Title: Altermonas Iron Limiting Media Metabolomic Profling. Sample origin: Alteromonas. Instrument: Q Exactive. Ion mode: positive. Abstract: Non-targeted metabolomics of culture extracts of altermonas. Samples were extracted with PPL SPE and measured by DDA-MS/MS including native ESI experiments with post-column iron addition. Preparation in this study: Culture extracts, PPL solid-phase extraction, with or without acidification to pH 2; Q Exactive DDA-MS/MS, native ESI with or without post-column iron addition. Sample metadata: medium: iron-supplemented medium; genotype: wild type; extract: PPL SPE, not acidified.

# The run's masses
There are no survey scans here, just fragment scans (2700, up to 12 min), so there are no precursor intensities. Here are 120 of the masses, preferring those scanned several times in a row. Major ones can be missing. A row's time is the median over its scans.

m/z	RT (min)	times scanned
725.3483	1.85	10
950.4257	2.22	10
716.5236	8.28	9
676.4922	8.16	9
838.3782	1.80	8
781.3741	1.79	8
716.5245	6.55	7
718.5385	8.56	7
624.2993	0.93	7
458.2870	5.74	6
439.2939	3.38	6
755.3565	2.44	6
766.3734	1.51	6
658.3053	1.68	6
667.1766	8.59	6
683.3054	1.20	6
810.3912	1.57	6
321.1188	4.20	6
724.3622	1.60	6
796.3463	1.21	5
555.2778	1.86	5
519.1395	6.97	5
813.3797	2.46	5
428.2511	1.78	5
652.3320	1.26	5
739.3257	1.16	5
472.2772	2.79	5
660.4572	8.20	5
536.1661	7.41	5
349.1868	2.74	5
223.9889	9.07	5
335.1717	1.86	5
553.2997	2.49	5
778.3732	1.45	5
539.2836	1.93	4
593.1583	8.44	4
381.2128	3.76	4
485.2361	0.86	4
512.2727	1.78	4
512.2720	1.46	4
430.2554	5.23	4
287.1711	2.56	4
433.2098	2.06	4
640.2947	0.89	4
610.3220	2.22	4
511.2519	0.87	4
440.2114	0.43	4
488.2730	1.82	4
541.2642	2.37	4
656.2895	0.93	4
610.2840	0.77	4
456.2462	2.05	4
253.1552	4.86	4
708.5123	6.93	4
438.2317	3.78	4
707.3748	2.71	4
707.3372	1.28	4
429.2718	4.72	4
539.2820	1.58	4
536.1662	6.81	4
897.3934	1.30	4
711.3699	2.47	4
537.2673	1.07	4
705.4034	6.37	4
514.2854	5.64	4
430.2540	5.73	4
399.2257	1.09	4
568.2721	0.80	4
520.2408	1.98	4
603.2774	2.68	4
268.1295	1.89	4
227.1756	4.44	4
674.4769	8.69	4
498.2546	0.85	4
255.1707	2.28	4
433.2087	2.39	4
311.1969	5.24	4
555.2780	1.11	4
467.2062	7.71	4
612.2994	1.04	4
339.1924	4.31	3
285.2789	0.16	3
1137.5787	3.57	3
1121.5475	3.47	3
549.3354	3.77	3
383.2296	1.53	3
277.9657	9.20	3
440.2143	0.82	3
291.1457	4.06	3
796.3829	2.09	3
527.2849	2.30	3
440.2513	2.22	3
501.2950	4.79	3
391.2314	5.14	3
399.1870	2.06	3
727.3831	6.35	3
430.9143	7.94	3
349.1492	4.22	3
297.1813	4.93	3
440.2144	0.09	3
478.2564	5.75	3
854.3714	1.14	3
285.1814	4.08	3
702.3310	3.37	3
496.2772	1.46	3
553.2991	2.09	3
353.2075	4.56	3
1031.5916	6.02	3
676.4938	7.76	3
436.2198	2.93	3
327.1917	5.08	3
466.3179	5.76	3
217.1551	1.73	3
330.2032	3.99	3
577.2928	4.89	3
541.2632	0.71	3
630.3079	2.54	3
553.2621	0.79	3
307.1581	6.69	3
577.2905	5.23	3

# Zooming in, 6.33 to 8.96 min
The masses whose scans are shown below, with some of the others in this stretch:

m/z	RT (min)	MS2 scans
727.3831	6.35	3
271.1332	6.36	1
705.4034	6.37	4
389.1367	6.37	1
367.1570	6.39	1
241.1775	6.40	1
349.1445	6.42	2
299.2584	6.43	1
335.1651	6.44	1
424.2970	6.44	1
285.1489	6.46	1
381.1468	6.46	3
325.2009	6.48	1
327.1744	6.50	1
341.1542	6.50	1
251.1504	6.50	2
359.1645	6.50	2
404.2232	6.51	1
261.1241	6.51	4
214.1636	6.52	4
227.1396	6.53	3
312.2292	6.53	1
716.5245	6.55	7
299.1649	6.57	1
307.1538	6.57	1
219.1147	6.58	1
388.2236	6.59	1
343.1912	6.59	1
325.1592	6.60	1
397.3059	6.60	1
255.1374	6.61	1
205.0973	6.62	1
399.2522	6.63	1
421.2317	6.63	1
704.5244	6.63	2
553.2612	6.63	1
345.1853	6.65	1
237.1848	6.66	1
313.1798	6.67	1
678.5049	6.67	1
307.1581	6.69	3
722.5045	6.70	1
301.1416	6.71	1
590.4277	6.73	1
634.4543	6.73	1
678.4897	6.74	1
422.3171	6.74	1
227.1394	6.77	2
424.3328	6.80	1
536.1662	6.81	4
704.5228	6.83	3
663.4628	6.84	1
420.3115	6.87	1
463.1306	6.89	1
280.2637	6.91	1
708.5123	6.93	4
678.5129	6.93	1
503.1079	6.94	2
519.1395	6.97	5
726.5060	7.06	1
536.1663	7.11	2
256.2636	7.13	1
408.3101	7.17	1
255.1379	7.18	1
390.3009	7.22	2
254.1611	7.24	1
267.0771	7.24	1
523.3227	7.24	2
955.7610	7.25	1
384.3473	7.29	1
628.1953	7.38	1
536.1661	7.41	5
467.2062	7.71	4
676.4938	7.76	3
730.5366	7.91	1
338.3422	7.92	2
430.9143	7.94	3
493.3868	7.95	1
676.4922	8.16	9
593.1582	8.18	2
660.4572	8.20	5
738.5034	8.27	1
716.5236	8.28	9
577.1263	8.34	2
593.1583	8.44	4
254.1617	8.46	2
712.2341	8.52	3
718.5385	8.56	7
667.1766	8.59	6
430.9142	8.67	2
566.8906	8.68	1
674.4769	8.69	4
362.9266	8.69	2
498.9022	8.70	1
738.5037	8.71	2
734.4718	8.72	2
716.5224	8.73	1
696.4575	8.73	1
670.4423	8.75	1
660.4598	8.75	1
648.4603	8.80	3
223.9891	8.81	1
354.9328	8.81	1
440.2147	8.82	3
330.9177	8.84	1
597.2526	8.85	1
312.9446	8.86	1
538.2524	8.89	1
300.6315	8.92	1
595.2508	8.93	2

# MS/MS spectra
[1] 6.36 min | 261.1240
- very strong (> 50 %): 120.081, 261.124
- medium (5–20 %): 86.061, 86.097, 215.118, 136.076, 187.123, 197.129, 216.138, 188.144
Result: C14H17N2O3+; most likely C14H16N2O3 as [M+H]+. No structure assigned. Estimated probability 0.96. Likely class: Carboxylic acids and derivatives.
Peaks: m/z 261.124 precursor; m/z 215.118 C13H15N2O+ loss of CH2O2; m/z 187.123 C12H15N2+ loss of C2H2O3; m/z 136.076 C8H10NO+; m/z 120.081 C8H10N+; m/z 86.097 C5H12N+; m/z 86.061 C4H8NO+
Possible structures for C14H16N2O3 [M+H]+ (probability): cyclo(Phe-4-Hyp), O=C1C(Cc2ccccc2)N=C(O)C2CC(O)CN12 (26%); cyclo(-L-Phe-D-6-Hyp), O=C1C(Cc2ccccc2)N=C(O)C2(O)CCCN12 (10%); 3S-hydroxylcyclo(S-Pro-S-Phe), O=C1NC(Cc2ccccc2)C(=O)N2C(O)CCC12 (4%); other (60%)

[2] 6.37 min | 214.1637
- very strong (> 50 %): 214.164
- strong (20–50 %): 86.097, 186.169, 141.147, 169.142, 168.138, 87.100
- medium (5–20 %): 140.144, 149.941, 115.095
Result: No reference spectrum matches. No confident formula. Losses from the precursor: CO to 186.169, CH3NO to 169.142. Fragments with one fitting formula: 140.144 C9H18N+, 86.097 C5H12N+.

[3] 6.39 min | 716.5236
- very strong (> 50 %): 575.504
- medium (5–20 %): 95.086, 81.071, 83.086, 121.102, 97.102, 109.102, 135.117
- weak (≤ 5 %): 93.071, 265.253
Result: Lipid: PE 34:2 (C39H74NO8P, [M+H]+). Only the total of carbons and double bonds is known.
Peaks: m/z 575.504 C37H67O4+; m/z 135.117 C10H15+; m/z 121.102 C9H13+; m/z 109.102 C8H13+; m/z 97.102 C7H13+; m/z 95.086 C7H11+; m/z 93.071 C7H9+; m/z 83.086 C6H11+; m/z 81.071 C6H9+

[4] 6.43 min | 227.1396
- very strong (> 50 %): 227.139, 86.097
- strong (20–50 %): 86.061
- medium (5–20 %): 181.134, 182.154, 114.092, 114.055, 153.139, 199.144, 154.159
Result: The ion is C11H19N2O3+. Estimated probability 1.00. Likely class: Carboxylic acids and derivatives.
Peaks: m/z 227.139 precursor; m/z 199.144 C10H19N2O2+ loss of CO; m/z 181.134 C10H17N2O+ loss of CH2O2; m/z 153.139 C9H17N2+ loss of C2H2O3; m/z 114.092 C6H12NO+; m/z 114.055 C5H8NO2+; m/z 86.097 C5H12N+; m/z 86.061 C4H8NO+

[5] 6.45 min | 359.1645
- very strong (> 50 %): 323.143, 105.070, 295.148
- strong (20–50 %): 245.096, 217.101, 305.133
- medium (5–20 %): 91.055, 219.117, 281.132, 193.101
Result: The ion is C24H23O3+. Estimated probability 0.98.
Peaks: m/z 323.143 C24H19O+ loss of 2 H2O; m/z 305.133 C24H17+ loss of 3 H2O; m/z 295.148 C23H19+ loss of CH2O2 + H2O; m/z 281.132 C22H17+ loss of C2H6O3; m/z 245.096 C18H13O+; m/z 219.117 C17H15+; m/z 217.101 C17H13+; m/z 193.101 C15H13+; m/z 105.070 C8H9+; m/z 91.055 C7H7+

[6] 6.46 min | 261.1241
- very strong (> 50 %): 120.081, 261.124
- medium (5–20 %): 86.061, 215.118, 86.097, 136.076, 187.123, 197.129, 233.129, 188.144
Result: C14H17N2O3+; most likely C14H16N2O3 as [M+H]+. No structure assigned. Estimated probability 0.96.
Peaks: m/z 261.124 precursor; m/z 233.129 C13H17N2O2+ loss of CO; m/z 215.118 C13H15N2O+ loss of CH2O2; m/z 187.123 C12H15N2+ loss of C2H2O3; m/z 136.076 C8H10NO+; m/z 120.081 C8H10N+; m/z 86.097 C5H12N+; m/z 86.061 C4H8NO+
Possible structures for C14H16N2O3 [M+H]+ (probability): cyclo(Phe-4-Hyp), O=C1C(Cc2ccccc2)N=C(O)C2CC(O)CN12 (26%); cyclo(-L-Phe-D-6-Hyp), O=C1C(Cc2ccccc2)N=C(O)C2(O)CCCN12 (10%); 3S-hydroxylcyclo(S-Pro-S-Phe), O=C1NC(Cc2ccccc2)C(=O)N2C(O)CCC12 (4%); other (60%)

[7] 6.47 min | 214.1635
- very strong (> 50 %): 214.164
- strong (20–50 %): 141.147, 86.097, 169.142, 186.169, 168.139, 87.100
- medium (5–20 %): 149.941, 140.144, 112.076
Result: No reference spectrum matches. No confident formula. Losses from the precursor: CO to 186.169, CH3NO to 169.142. Fragments with one fitting formula: 140.144 C9H18N+, 86.097 C5H12N+.

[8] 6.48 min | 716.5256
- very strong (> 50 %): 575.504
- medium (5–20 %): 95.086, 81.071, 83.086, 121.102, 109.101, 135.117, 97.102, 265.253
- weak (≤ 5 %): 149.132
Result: PE 34:2, C39H74NO8P, [M+H]+; phosphatidylethanolamine by its class-specific fragments.
Peaks: m/z 575.504 C37H67O4+; m/z 265.253 C18H33O+; m/z 149.132 C11H17+; m/z 135.117 C10H15+; m/z 121.102 C9H13+; m/z 109.101 C8H13+; m/z 97.102 C7H13+; m/z 95.086 C7H11+; m/z 83.086 C6H11+; m/z 81.071 C6H9+

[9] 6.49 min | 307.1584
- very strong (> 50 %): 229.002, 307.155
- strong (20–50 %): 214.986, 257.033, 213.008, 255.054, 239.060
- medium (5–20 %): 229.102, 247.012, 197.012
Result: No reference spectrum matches. No confident formula.

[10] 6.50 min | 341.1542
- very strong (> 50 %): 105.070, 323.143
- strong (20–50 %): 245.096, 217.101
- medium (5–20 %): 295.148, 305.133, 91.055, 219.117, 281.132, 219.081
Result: The ion is C24H21O2+. Estimated probability 0.99.
Peaks: m/z 323.143 C24H19O+ loss of H2O; m/z 305.133 C24H17+ loss of 2 H2O; m/z 295.148 C23H19+ loss of CH2O2; m/z 281.132 C22H17+ loss of C2H4O2; m/z 245.096 C18H13O+ loss of C6H8O; m/z 219.117 C17H15+; m/z 219.081 C16H11O+; m/z 217.101 C17H13+; m/z 105.070 C8H9+; m/z 91.055 C7H7+

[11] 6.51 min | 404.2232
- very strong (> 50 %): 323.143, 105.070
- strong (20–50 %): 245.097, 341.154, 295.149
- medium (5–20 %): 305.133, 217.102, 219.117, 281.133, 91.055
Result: C26H30NO3+; most likely C26H26O3 as [M+NH4]+. No structure assigned. Estimated probability 0.93.
Peaks: m/z 341.154 C24H21O2+; m/z 323.143 C24H19O+; m/z 305.133 C24H17+; m/z 295.149 C23H19+; m/z 245.097 C18H13O+; m/z 219.117 C17H15+; m/z 217.102 C17H13+; m/z 105.070 C8H9+; m/z 91.055 C7H7+

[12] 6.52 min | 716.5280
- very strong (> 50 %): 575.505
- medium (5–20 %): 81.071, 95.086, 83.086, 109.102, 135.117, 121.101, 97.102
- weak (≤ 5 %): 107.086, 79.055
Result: C39H74NO8P, [M+H]+: PE 34:2 or an isomer (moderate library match). Compound class: phosphatidylethanolamine.
Peaks: m/z 575.505 C37H67O4+; m/z 135.117 C10H15+; m/z 121.101 C9H13+; m/z 109.102 C8H13+; m/z 107.086 C8H11+; m/z 97.102 C7H13+; m/z 95.086 C7H11+

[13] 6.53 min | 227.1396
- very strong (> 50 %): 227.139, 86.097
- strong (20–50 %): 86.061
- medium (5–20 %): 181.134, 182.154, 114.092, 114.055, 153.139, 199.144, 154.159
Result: The ion is C11H19N2O3+. Estimated probability 1.00. Likely class: Carboxylic acids and derivatives.
Peaks: m/z 227.139 precursor; m/z 199.144 C10H19N2O2+ loss of CO; m/z 181.134 C10H17N2O+ loss of CH2O2; m/z 153.139 C9H17N2+ loss of C2H2O3; m/z 114.092 C6H12NO+; m/z 114.055 C5H8NO2+; m/z 86.097 C5H12N+; m/z 86.061 C4H8NO+

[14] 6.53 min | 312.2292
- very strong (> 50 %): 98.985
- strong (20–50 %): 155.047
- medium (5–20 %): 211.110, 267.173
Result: C14H35NO4P+; most likely C14H31O4P as [M+NH4]+. No structure assigned. Estimated probability 0.72.
Peaks: m/z 267.173 C12H28O4P+ loss of C2H7N; m/z 211.110 C8H20O4P+; m/z 155.047 C4H12O4P+; m/z 98.985 H4O4P+
Possible structures for C14H31O4P [M+NH4]+ (probability): dibutyl hexyl phosphate, CCCCCCOP(=O)(OCCCC)OCCCC (11%); butyl ethyl octyl phosphate, CCCCCCCCOP(=O)(OCC)OCCCC (4%); other (85%)

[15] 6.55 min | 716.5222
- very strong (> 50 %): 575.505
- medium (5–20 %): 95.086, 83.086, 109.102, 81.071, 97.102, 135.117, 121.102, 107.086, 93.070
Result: Lipid: PE 34:2 (C39H74NO8P, [M+H]+). Sum composition; the individual chains are not resolved.
Peaks: m/z 575.505 C37H67O4+; m/z 135.117 C10H15+; m/z 121.102 C9H13+; m/z 109.102 C8H13+; m/z 107.086 C8H11+; m/z 97.102 C7H13+; m/z 95.086 C7H11+; m/z 93.070 C7H9+; m/z 83.086 C6H11+; m/z 81.071 C6H9+

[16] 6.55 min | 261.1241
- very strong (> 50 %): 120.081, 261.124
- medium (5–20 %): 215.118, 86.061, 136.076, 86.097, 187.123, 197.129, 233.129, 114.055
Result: Likely cyclo(-L-Phe-D-6-Hyp), O=C1C(Cc2ccccc2)N=C(O)C2(O)CCCN12 or a close isomer (C14H16N2O3, [M+H]+). Estimated probability 0.72. Likely class: Carboxylic acids and derivatives.
Peaks: m/z 261.124 precursor; m/z 233.129 C13H17N2O2+ loss of CO; m/z 215.118 C13H15N2O+ loss of CH2O2; m/z 187.123 C12H15N2+ loss of C2H2O3; m/z 136.076 C8H10NO+; m/z 120.081 C8H10N+; m/z 114.055 C5H8NO2+; m/z 86.097 C5H12N+; m/z 86.061 C4H8NO+

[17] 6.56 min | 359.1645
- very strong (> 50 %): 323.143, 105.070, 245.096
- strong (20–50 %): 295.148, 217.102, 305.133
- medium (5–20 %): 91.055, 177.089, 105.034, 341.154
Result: C24H23O3+; most likely C24H22O3 as [M+H]+. No structure assigned. Estimated probability 0.96.
Peaks: m/z 341.154 C24H21O2+ loss of H2O; m/z 323.143 C24H19O+ loss of 2 H2O; m/z 305.133 C24H17+ loss of 3 H2O; m/z 295.148 C23H19+ loss of CH2O2 + H2O; m/z 245.096 C18H13O+; m/z 217.102 C17H13+; m/z 105.070 C8H9+; m/z 105.034 C7H5O+; m/z 91.055 C7H7+

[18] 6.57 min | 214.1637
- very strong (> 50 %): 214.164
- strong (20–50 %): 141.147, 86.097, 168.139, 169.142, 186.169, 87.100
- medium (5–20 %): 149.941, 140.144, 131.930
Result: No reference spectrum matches. No confident formula. Losses from the precursor: CO to 186.169, CH3NO to 169.142. Fragments with one fitting formula: 140.144 C9H18N+, 86.097 C5H12N+.

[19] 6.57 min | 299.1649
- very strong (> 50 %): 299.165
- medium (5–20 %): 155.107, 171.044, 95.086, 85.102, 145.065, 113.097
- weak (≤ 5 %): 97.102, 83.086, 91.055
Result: The ion is C19H23O3+. Estimated probability 0.98.
Peaks: m/z 299.165 precursor; m/z 171.044 C11H7O2+; m/z 155.107 C9H15O2+; m/z 145.065 C10H9O+; m/z 113.097 C7H13O+; m/z 97.102 C7H13+; m/z 95.086 C7H11+; m/z 91.055 C7H7+; m/z 85.102 C6H13+; m/z 83.086 C6H11+

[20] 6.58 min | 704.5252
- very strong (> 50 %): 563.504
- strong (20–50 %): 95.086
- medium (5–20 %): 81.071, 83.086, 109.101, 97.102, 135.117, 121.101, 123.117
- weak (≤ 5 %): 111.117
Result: phosphatidylethanolamine; PE 33:1; C38H74NO8P; [M+H]+.
Peaks: m/z 563.504 C36H67O4+; m/z 135.117 C10H15+; m/z 123.117 C9H15+; m/z 121.101 C9H13+; m/z 111.117 C8H15+; m/z 109.101 C8H13+; m/z 97.102 C7H13+; m/z 95.086 C7H11+; m/z 83.086 C6H11+; m/z 81.071 C6H9+

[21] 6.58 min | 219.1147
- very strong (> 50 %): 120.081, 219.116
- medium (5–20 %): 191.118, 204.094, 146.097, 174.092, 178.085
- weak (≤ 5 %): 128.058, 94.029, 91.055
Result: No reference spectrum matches. No confident formula. Fragments with one fitting formula: 146.097 C10H12N+, 120.081 C8H10N+.

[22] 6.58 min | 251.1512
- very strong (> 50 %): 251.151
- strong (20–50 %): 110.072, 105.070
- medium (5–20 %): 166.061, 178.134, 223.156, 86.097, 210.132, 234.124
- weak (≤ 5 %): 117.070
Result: Ion formula probably C12H19N4O2+. Estimated probability 0.80.
Peaks: m/z 251.151 precursor; m/z 234.124 C12H16N3O2+ loss of NH3; m/z 223.156 C11H19N4O+ loss of CO; m/z 178.134 C10H16N3+ loss of C2H3NO2; m/z 166.061 C7H8N3O2+ loss of C5H11N; m/z 117.070 C9H9+; m/z 110.072 C5H8N3+; m/z 105.070 C8H9+; m/z 86.097 C5H12N+

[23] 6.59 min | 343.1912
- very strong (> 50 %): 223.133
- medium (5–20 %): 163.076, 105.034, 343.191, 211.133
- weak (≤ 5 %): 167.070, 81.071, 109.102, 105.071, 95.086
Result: Ion formula probably C21H27O4+. Estimated probability 0.51.
Peaks: m/z 343.191 precursor; m/z 223.133 C13H19O3+; m/z 211.133 C12H19O3+; m/z 163.076 C10H11O2+; m/z 105.034 C7H5O+

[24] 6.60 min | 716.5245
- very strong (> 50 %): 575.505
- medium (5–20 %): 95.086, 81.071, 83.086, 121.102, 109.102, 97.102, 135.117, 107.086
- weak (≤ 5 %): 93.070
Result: Level 3: PE 34:2 | C39H74NO8P | [M+H]+. Sum composition; the individual chains are not resolved.
Peaks: m/z 575.505 C37H67O4+; m/z 135.117 C10H15+; m/z 121.102 C9H13+; m/z 109.102 C8H13+; m/z 107.086 C8H11+; m/z 97.102 C7H13+; m/z 95.086 C7H11+; m/z 93.070 C7H9+; m/z 83.086 C6H11+; m/z 81.071 C6H9+

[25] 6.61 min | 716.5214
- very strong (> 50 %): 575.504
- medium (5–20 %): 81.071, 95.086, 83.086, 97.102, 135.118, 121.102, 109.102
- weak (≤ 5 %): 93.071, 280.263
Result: Lipid: PE 34:2 (C39H74NO8P, [M+H]+). Only the total of carbons and double bonds is known.
Peaks: m/z 575.504 C37H67O4+; m/z 280.263 C18H34NO+; m/z 135.118 C10H15+; m/z 121.102 C9H13+; m/z 109.102 C8H13+; m/z 97.102 C7H13+; m/z 95.086 C7H11+; m/z 93.071 C7H9+; m/z 83.086 C6H11+; m/z 81.071 C6H9+

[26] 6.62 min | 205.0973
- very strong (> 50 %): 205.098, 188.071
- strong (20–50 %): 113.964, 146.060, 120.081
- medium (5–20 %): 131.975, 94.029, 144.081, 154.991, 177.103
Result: C11H13N2O2+; most likely C11H12N2O2 as [M+H]+. No structure assigned. Estimated probability 0.83.
Peaks: m/z 205.098 precursor; m/z 188.071 C11H10NO2+ loss of NH3; m/z 177.103 C10H13N2O+ loss of CO; m/z 146.060 C9H8NO+ loss of C2H5NO; m/z 144.081 C10H10N+ loss of CH3NO2; m/z 120.081 C8H10N+ loss of C3H3NO2; m/z 94.029 C5H4NO+

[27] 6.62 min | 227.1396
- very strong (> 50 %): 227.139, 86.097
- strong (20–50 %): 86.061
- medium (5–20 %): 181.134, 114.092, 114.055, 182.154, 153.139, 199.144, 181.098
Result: The ion is C11H19N2O3+. Estimated probability 1.00. Likely class: Carboxylic acids and derivatives.
Peaks: m/z 227.139 precursor; m/z 199.144 C10H19N2O2+ loss of CO; m/z 181.134 C10H17N2O+ loss of CH2O2; m/z 181.098 C9H13N2O2+ loss of C2H6O; m/z 153.139 C9H17N2+ loss of C2H2O3; m/z 114.092 C6H12NO+; m/z 114.055 C5H8NO2+; m/z 86.097 C5H12N+; m/z 86.061 C4H8NO+

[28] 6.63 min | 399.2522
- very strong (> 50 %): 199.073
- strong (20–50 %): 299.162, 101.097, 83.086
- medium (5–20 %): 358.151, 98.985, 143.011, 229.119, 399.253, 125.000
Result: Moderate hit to Tri(butoxyethyl)phosphate, CCCCOCCOP(=O)(OCCOCCCC)OCCOCCCC; C18H39O7P as [M+H]+. The formula is firmer than the structure. Belongs to Organic acids and derivatives / Organic phosphoric acids and derivatives.
Peaks: m/z 399.253 precursor; m/z 299.162 C12H28O6P+; m/z 199.073 C6H16O5P+; m/z 143.011 C2H8O5P+; m/z 125.000 C2H6O4P+; m/z 101.097 C6H13O+; m/z 98.985 H4O4P+; m/z 83.086 C6H11+

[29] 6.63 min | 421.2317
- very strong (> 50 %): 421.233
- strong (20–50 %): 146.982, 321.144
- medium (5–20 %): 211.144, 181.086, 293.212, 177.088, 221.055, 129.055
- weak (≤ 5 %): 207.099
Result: [M+Na]+ of C18H39O7P, probably Tri(butoxyethyl)phosphate, CCCCOCCOP(=O)(OCCOCCCC)OCCOCCCC. Estimated probability 0.87. Likely class: Organic phosphoric acids and derivatives.
Peaks: m/z 421.233 precursor; m/z 321.144 C12H27NaO6P+; m/z 221.055 C6H15NaO5P+; m/z 181.086 C10H13O3+; m/z 146.982 C2H5NaO4P+; m/z 129.055 C6H9O3+
Possible structures for C18H39O7P [M+Na]+ (probability): Tri(butoxyethyl)phosphate, CCCCOCCOP(=O)(OCCOCCCC)OCCOCCCC (87%); other (13%)

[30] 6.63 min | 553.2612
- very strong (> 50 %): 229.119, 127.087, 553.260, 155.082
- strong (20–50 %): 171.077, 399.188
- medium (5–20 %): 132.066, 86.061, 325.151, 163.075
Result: [M+H]+ of C24H36N6O9; a weak lead is NCC(=O)N1CCCC1C(=O)N1CC(O)CC1C(=O)NCC(=O)N1CCCC1C(=O)N1CC(O)CC1C(=O)O or something close to it. Estimated probability 0.53. Likely class: Carboxylic acids and derivatives.
Peaks: m/z 553.260 precursor; m/z 399.188 C17H27N4O7+; m/z 229.119 C10H17N2O4+; m/z 171.077 C7H11N2O3+; m/z 163.075 C10H11O2+; m/z 155.082 C7H11N2O2+; m/z 132.066 C5H10NO3+; m/z 127.087 C6H11N2O+; m/z 86.061 C4H8NO+

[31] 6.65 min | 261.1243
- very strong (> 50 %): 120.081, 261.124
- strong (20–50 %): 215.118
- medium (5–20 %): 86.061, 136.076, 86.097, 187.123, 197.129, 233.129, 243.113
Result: Likely cyclo(-L-Phe-D-6-Hyp), O=C1C(Cc2ccccc2)N=C(O)C2(O)CCCN12 or a close isomer (C14H16N2O3, [M+H]+). Estimated probability 0.72. Likely class: Carboxylic acids and derivatives.
Peaks: m/z 261.124 precursor; m/z 243.113 C14H15N2O2+ loss of H2O; m/z 233.129 C13H17N2O2+ loss of CO; m/z 215.118 C13H15N2O+ loss of CH2O2; m/z 187.123 C12H15N2+ loss of C2H2O3; m/z 136.076 C8H10NO+; m/z 120.081 C8H10N+; m/z 86.097 C5H12N+; m/z 86.061 C4H8NO+

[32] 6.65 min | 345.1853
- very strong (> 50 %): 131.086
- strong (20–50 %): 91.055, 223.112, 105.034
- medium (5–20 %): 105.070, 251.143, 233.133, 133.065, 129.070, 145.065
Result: Ion formula probably C24H25O2+. Estimated probability 0.84.
Peaks: m/z 251.143 C18H19O+ loss of C6H6O; m/z 233.133 C18H17+; m/z 223.112 C16H15O+; m/z 145.065 C10H9O+; m/z 133.065 C9H9O+; m/z 131.086 C10H11+; m/z 129.070 C10H9+; m/z 105.070 C8H9+; m/z 105.034 C7H5O+; m/z 91.055 C7H7+

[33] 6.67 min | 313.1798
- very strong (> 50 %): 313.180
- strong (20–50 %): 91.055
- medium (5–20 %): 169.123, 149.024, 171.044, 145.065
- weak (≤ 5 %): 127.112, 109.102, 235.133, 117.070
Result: C20H25O3+; most likely C20H24O3 as [M+H]+. No structure assigned. Estimated probability 0.87.
Peaks: m/z 313.180 precursor; m/z 235.133 C14H19O3+ loss of C6H6; m/z 171.044 C11H7O2+; m/z 169.123 C10H17O2+; m/z 149.024 C8H5O3+; m/z 145.065 C10H9O+; m/z 127.112 C8H15O+; m/z 117.070 C9H9+; m/z 109.102 C8H13+; m/z 91.055 C7H7+
Possible structures for C20H24O3 [M+H]+ (probability): CCCCCCCc1cc(O)c(C=Cc2ccccc2)c(=O)o1 (in silico) (12%); other (88%)

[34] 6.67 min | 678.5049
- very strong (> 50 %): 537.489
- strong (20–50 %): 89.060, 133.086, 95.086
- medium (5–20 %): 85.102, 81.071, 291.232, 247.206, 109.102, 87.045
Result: [M+H]+ of PE 31:0, C36H72NO8P (rule-based lipid annotation).
Peaks: m/z 537.489 C34H65O4+; m/z 291.232 C19H31O2+; m/z 247.206 C17H27O+; m/z 109.102 C8H13+; m/z 95.086 C7H11+; m/z 87.045 C4H7O2+; m/z 85.102 C6H13+; m/z 81.071 C6H9+

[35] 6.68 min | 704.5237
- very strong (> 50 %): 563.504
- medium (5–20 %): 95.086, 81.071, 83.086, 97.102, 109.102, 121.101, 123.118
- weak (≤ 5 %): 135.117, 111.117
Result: PE 33:1, C38H74NO8P, [M+H]+; phosphatidylethanolamine by its class-specific fragments.
Peaks: m/z 563.504 C36H67O4+; m/z 135.117 C10H15+; m/z 123.118 C9H15+; m/z 121.101 C9H13+; m/z 109.102 C8H13+; m/z 97.102 C7H13+; m/z 95.086 C7H11+; m/z 83.086 C6H11+; m/z 81.071 C6H9+

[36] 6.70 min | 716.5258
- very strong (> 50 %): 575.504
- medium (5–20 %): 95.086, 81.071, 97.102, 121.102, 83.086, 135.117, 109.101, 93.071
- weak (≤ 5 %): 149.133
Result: PE 34:2, C39H74NO8P, [M+H]+; phosphatidylethanolamine by its class-specific fragments.
Peaks: m/z 575.504 C37H67O4+; m/z 149.133 C11H17+; m/z 135.117 C10H15+; m/z 121.102 C9H13+; m/z 109.101 C8H13+; m/z 97.102 C7H13+; m/z 95.086 C7H11+; m/z 93.071 C7H9+; m/z 83.086 C6H11+; m/z 81.071 C6H9+

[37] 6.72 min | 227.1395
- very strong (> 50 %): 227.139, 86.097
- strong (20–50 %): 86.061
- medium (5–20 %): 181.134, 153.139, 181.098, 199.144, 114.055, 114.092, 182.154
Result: C11H19N2O3+; most likely C11H18N2O3 as [M+H]+. No structure assigned. Estimated probability 0.96. Likely class: Carboxylic acids and derivatives.
Peaks: m/z 227.139 precursor; m/z 199.144 C10H19N2O2+ loss of CO; m/z 181.134 C10H17N2O+ loss of CH2O2; m/z 181.098 C9H13N2O2+ loss of C2H6O; m/z 153.139 C9H17N2+ loss of C2H2O3; m/z 114.092 C6H12NO+; m/z 114.055 C5H8NO2+; m/z 86.097 C5H12N+; m/z 86.061 C4H8NO+
Possible structures for C11H18N2O3 [M+H]+ (probability): CC(C)CC1NC(=O)C2C(O)CCN2C1=O (27%); cyclo(L-Leu-L-4-Hyp), CC(C)CC1NC(=O)C2CC(O)CN2C1=O (12%); cyclo(2-Hydroxy-Pro-Leu), CC(C)CC1NC(=O)C2(O)CCCN2C1=O (9%); CCC(C)C1NC(=O)C2C(O)CCN2C1=O (6%); CC(C)CC1N=C(O)C2CCC(O)N2C1=O (6%); other (40%)

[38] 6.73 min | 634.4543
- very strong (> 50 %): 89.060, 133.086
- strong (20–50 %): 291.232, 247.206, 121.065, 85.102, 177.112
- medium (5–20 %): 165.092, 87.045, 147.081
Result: Putatively Nonoxynol-9 (C33H60O10, [M+NH4]+): CCCCCCCCCc1ccc(OCCOCCOCCOCCOCCOCCOCCOCCOCCO)cc1 Stereochemistry is not determined. Belongs to Phenol ethers.
Peaks: m/z 291.232 C19H31O2+ from *CCOCCOc1ccc(CCCCCCCCC)cc1; m/z 247.206 C17H27O+ from *CCOc1ccc(CCCCCCCCC)cc1; m/z 177.112 C8H17O4+ from *CCOCCOCCOCCO; m/z 165.092 C10H13O2+; m/z 147.081 C10H11O+; m/z 133.086 C6H13O3+ from *CCOCCOCCO; m/z 121.065 C8H9O+; m/z 89.060 C4H9O2+ from *CCOCCO; m/z 87.045 C4H7O2+; m/z 85.102 C6H13+ from *CCCCCC

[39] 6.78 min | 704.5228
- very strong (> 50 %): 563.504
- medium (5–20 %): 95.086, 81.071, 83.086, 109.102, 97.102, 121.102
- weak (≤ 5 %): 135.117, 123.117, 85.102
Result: PE 33:1, C38H74NO8P, [M+H]+; phosphatidylethanolamine by its class-specific fragments. Only the total of carbons and double bonds is known.
Peaks: m/z 563.504 C36H67O4+; m/z 135.117 C10H15+; m/z 123.117 C9H15+; m/z 121.102 C9H13+; m/z 109.102 C8H13+; m/z 97.102 C7H13+; m/z 95.086 C7H11+; m/z 85.102 C6H13+; m/z 83.086 C6H11+; m/z 81.071 C6H9+

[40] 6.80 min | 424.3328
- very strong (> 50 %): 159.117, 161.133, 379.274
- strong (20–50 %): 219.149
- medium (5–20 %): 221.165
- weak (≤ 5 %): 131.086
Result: The ion is C27H42N3O+. Estimated probability 0.98.
Peaks: m/z 379.274 C25H35N2O+ loss of C2H7N; m/z 221.165 C13H21N2O+; m/z 219.149 C13H19N2O+; m/z 161.133 C12H17+; m/z 159.117 C12H15+

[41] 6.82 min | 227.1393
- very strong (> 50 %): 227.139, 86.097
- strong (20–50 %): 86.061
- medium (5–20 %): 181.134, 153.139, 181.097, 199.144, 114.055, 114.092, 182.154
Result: C11H19N2O3+; most likely C11H18N2O3 as [M+H]+. No structure assigned. Estimated probability 0.95.
Peaks: m/z 227.139 precursor; m/z 199.144 C10H19N2O2+ loss of CO; m/z 181.134 C10H17N2O+ loss of CH2O2; m/z 181.097 C9H13N2O2+ loss of C2H6O; m/z 153.139 C9H17N2+ loss of C2H2O3; m/z 114.092 C6H12NO+; m/z 114.055 C5H8NO2+; m/z 86.097 C5H12N+; m/z 86.061 C4H8NO+
Possible structures for C11H18N2O3 [M+H]+ (probability): CC(C)CC1NC(=O)C2C(O)CCN2C1=O (27%); cyclo(L-Leu-L-4-Hyp), CC(C)CC1NC(=O)C2CC(O)CN2C1=O (12%); cyclo(2-Hydroxy-Pro-Leu), CC(C)CC1NC(=O)C2(O)CCCN2C1=O (9%); CCC(C)C1NC(=O)C2C(O)CCN2C1=O (6%); CC(C)CC1N=C(O)C2CCC(O)N2C1=O (6%); other (40%)

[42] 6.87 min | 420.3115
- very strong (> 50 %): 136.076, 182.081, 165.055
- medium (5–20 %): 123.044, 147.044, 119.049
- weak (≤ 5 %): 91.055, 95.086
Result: Level 2: Tyr-C16:0 | C25H41NO4 | [M+H]+ | C(CCCCCCCCCCCCC)CC(=O)NC(Cc1ccc(O)cc1)C(=O)O Branching and double-bond position are not determined by this spectrum.
Peaks: m/z 182.081 C9H12NO3+; m/z 165.055 C9H9O3+; m/z 147.044 C9H7O2+; m/z 136.076 C8H10NO+; m/z 123.044 C7H7O2+; m/z 119.049 C8H7O+; m/z 95.086 C7H11+; m/z 91.055 C7H7+

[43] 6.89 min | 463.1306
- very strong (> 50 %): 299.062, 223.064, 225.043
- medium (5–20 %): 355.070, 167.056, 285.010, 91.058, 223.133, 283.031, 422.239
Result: Reads as siloxane background ion. Estimated probability 0.92.

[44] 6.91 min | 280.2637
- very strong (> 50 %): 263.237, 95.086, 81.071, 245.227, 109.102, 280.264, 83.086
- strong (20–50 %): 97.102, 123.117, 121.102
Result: The ion is C18H34NO+. Estimated probability 0.99. Likely class: Fatty Acyls.
Peaks: m/z 280.264 precursor; m/z 263.237 C18H31O+ loss of NH3; m/z 245.227 C18H29+ loss of H2O + NH3; m/z 123.117 C9H15+; m/z 121.102 C9H13+; m/z 109.102 C8H13+; m/z 97.102 C7H13+; m/z 95.086 C7H11+; m/z 83.086 C6H11+; m/z 81.071 C6H9+

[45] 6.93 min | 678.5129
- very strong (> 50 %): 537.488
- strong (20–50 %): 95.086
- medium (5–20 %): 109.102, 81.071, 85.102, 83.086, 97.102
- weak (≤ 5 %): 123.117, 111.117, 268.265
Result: The ion is C36H73NO8P+. Estimated probability 1.00. Likely class: Glycerophospholipids.
Peaks: m/z 537.488 C34H65O4+; m/z 123.117 C9H15+; m/z 111.117 C8H15+; m/z 109.102 C8H13+; m/z 97.102 C7H13+; m/z 95.086 C7H11+; m/z 85.102 C6H13+; m/z 83.086 C6H11+; m/z 81.071 C6H9+

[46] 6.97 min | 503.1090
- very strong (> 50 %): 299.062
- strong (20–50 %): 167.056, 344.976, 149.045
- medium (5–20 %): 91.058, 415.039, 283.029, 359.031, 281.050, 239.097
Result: Reads as siloxane background ion. Estimated probability 0.95.

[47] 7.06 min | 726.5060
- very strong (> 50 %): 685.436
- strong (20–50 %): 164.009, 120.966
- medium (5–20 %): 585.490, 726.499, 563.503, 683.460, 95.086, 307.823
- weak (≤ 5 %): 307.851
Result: Ion formula probably C38H74NNaO8P+. Much of the strong signal is not assigned to this ion.

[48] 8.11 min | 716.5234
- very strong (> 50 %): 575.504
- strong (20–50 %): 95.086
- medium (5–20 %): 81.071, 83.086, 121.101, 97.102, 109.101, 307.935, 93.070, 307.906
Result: Fragments are those of a phosphatidylethanolamine. Mass fits PE 34:2, C39H74NO8P, as [M+H]+.
Peaks: m/z 575.504 C37H67O4+; m/z 121.101 C9H13+; m/z 109.101 C8H13+; m/z 97.102 C7H13+; m/z 95.086 C7H11+; m/z 93.070 C7H9+; m/z 83.086 C6H11+; m/z 81.071 C6H9+

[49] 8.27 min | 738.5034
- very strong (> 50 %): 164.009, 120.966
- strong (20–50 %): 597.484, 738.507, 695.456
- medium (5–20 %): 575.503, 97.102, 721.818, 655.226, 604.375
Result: Comes out with scan 48, and the two masses fit one molecule, C39H74NO8P, as [M+H]+ there and [M+Na]+ here. Likely the lipid PE 34:2 (C39H74NO8P, [M+Na]+). Another ion of the same compound would help confirm this. Estimated probability 0.85.
Peaks: m/z 738.507 precursor; m/z 597.484 C37H66NaO4+; m/z 164.009 C2H8NNaO4P+; m/z 97.102 C7H13+

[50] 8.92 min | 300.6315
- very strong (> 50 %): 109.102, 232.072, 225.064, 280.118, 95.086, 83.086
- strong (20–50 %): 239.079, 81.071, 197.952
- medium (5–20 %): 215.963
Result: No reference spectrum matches. No confident formula. Fragments with one fitting formula: 95.086 C7H11+, 83.086 C6H11+, 81.071 C6H9+.

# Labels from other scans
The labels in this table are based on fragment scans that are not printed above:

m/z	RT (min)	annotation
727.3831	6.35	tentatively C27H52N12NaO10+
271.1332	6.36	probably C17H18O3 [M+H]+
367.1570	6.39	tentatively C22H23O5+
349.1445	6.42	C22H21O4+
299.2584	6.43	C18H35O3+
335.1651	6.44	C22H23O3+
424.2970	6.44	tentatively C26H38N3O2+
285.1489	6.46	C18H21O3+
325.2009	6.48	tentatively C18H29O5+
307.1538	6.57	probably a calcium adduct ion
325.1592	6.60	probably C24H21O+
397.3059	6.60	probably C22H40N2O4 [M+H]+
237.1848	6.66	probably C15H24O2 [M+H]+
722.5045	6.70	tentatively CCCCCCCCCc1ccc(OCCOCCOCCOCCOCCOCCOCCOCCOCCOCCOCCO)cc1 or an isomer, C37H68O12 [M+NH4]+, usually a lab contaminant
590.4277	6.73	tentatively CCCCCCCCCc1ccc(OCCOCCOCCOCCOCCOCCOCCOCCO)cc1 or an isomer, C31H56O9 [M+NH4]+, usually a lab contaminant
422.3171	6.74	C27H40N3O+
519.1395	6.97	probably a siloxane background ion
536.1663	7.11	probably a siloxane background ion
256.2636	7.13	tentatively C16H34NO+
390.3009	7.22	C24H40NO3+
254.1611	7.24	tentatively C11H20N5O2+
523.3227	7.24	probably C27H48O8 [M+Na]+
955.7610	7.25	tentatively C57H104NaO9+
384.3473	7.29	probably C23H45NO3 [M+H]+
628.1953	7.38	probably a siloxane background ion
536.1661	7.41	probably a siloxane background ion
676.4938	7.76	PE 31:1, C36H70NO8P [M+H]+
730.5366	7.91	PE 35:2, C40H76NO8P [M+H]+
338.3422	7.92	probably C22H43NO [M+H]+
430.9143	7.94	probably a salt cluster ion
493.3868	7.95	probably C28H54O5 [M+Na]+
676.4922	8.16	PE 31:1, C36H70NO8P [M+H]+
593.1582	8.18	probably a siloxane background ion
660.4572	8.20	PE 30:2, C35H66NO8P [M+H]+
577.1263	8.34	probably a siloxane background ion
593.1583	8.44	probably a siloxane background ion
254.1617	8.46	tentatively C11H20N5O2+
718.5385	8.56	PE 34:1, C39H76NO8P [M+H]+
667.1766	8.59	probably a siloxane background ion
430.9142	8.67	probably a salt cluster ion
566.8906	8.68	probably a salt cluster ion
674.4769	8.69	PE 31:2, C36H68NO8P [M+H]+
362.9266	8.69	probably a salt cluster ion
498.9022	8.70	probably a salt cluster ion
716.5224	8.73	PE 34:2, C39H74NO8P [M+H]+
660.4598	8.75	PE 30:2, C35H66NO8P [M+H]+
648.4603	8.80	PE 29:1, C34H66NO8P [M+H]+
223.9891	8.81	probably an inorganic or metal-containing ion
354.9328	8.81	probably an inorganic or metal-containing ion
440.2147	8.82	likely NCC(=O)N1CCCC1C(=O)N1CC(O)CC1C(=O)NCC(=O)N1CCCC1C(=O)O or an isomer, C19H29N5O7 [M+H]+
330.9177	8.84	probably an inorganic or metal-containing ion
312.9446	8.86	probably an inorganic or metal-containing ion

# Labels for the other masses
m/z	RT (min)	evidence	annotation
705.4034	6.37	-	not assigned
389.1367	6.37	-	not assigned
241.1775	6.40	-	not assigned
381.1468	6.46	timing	probably [M+Na]+ of the molecule that gives 359.1645 (C24H22O3)
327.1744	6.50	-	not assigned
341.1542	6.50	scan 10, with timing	probably [M+H-H2O]+ of the molecule that gives 359.1645 (C24H22O3)
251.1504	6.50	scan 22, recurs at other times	tentatively C12H19N4O2+ (perhaps background, or a peak's tail)
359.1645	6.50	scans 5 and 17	probably C24H22O3 [M+H]+
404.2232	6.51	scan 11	probably C26H26O3 [M+NH4]+
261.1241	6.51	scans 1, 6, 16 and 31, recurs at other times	likely cyclo(-L-Phe-D-6-Hyp) or an isomer, C14H16N2O3 [M+H]+ (perhaps background, or a peak's tail)
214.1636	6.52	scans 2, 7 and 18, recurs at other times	not assigned (perhaps background, or a peak's tail)
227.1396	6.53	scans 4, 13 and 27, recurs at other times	C11H19N2O3+ (perhaps background, or a peak's tail)
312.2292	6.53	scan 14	probably C14H31O4P [M+NH4]+
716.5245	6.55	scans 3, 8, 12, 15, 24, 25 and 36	PE 34:2, C39H74NO8P [M+H]+
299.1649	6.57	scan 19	C19H23O3+
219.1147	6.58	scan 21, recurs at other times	not assigned (perhaps background, or a peak's tail)
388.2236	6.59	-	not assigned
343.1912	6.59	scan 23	tentatively C21H27O4+
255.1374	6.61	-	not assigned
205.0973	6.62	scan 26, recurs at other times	probably C11H12N2O2 [M+H]+ (perhaps background, or a peak's tail)
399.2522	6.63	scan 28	tentatively Tri(butoxyethyl)phosphate or an isomer, C18H39O7P [M+H]+, usually a lab contaminant
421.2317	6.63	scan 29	likely Tri(butoxyethyl)phosphate, C18H39O7P [M+Na]+, usually a lab contaminant
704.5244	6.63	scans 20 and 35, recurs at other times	PE 33:1, C38H74NO8P [M+H]+ (perhaps background, or a peak's tail)
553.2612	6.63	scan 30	tentatively NCC(=O)N1CCCC1C(=O)N1CC(O)CC1C(=O)NCC(=O)N1CCCC1C(=O)N1CC(O)CC1C(=O)O or an isomer, C24H36N6O9 [M+H]+
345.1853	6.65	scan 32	tentatively C24H25O2+
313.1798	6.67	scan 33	probably C20H24O3 [M+H]+
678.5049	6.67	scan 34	PE 31:0, C36H72NO8P [M+H]+
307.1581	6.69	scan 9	not assigned
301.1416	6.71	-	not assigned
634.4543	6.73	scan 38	putatively Nonoxynol-9, C33H60O10 [M+NH4]+, usually a lab contaminant
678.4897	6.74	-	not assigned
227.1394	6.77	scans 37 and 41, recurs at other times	probably C11H18N2O3 [M+H]+ (perhaps background, or a peak's tail)
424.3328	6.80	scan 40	C27H42N3O+
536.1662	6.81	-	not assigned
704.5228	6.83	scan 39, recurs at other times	PE 33:1, C38H74NO8P [M+H]+ (perhaps background, or a peak's tail)
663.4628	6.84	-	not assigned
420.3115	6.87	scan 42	putatively Tyr-C16:0 or an isomer, C25H41NO4 [M+H]+
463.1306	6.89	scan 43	probably a siloxane background ion
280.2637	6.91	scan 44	C18H34NO+
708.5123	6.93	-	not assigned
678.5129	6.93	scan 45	C36H73NO8P+
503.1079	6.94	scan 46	probably a siloxane background ion
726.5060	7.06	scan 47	tentatively C38H74NNaO8P+ (the spectrum may be mixed)
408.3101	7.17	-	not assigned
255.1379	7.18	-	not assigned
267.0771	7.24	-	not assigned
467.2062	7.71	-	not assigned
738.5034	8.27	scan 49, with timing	probably [M+Na]+ of the molecule that gives 716.5236 (PE 34:2)
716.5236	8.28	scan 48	PE 34:2, C39H74NO8P [M+H]+
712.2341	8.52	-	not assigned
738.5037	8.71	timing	probably [M+Na]+ of the molecule that gives 716.5224 (PE 34:2)
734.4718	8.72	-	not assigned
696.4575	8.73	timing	probably [M+Na]+ of the molecule that gives 674.4769 (PE 31:2)
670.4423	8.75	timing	probably [M+Na]+ of the molecule that gives 648.4603 (PE 29:1)
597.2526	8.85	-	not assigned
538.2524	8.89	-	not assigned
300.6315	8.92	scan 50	not assigned
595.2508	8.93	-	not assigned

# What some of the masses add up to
- At 6.50 min, 3 masses probably come from one molecule, C24H22O3: 359.1645 [M+H]+, 381.1468 [M+Na]+ and 341.1542 [M+H-H2O]+.
- At 8.28 min, 2 masses probably come from one molecule, PE 34:2 (C39H74NO8P): 716.5236 [M+H]+ and 738.5034 [M+Na]+.
- At 8.69 min, 2 masses probably come from one molecule, PE 31:2 (C36H68NO8P): 674.4769 [M+H]+ and 696.4575 [M+Na]+.
- At 8.73 min, 2 masses probably come from one molecule, PE 34:2 (C39H74NO8P): 716.5224 [M+H]+ and 738.5037 [M+Na]+.
- At 8.80 min, 2 masses probably come from one molecule, PE 29:1 (C34H66NO8P): 648.4603 [M+H]+ and 670.4423 [M+Na]+.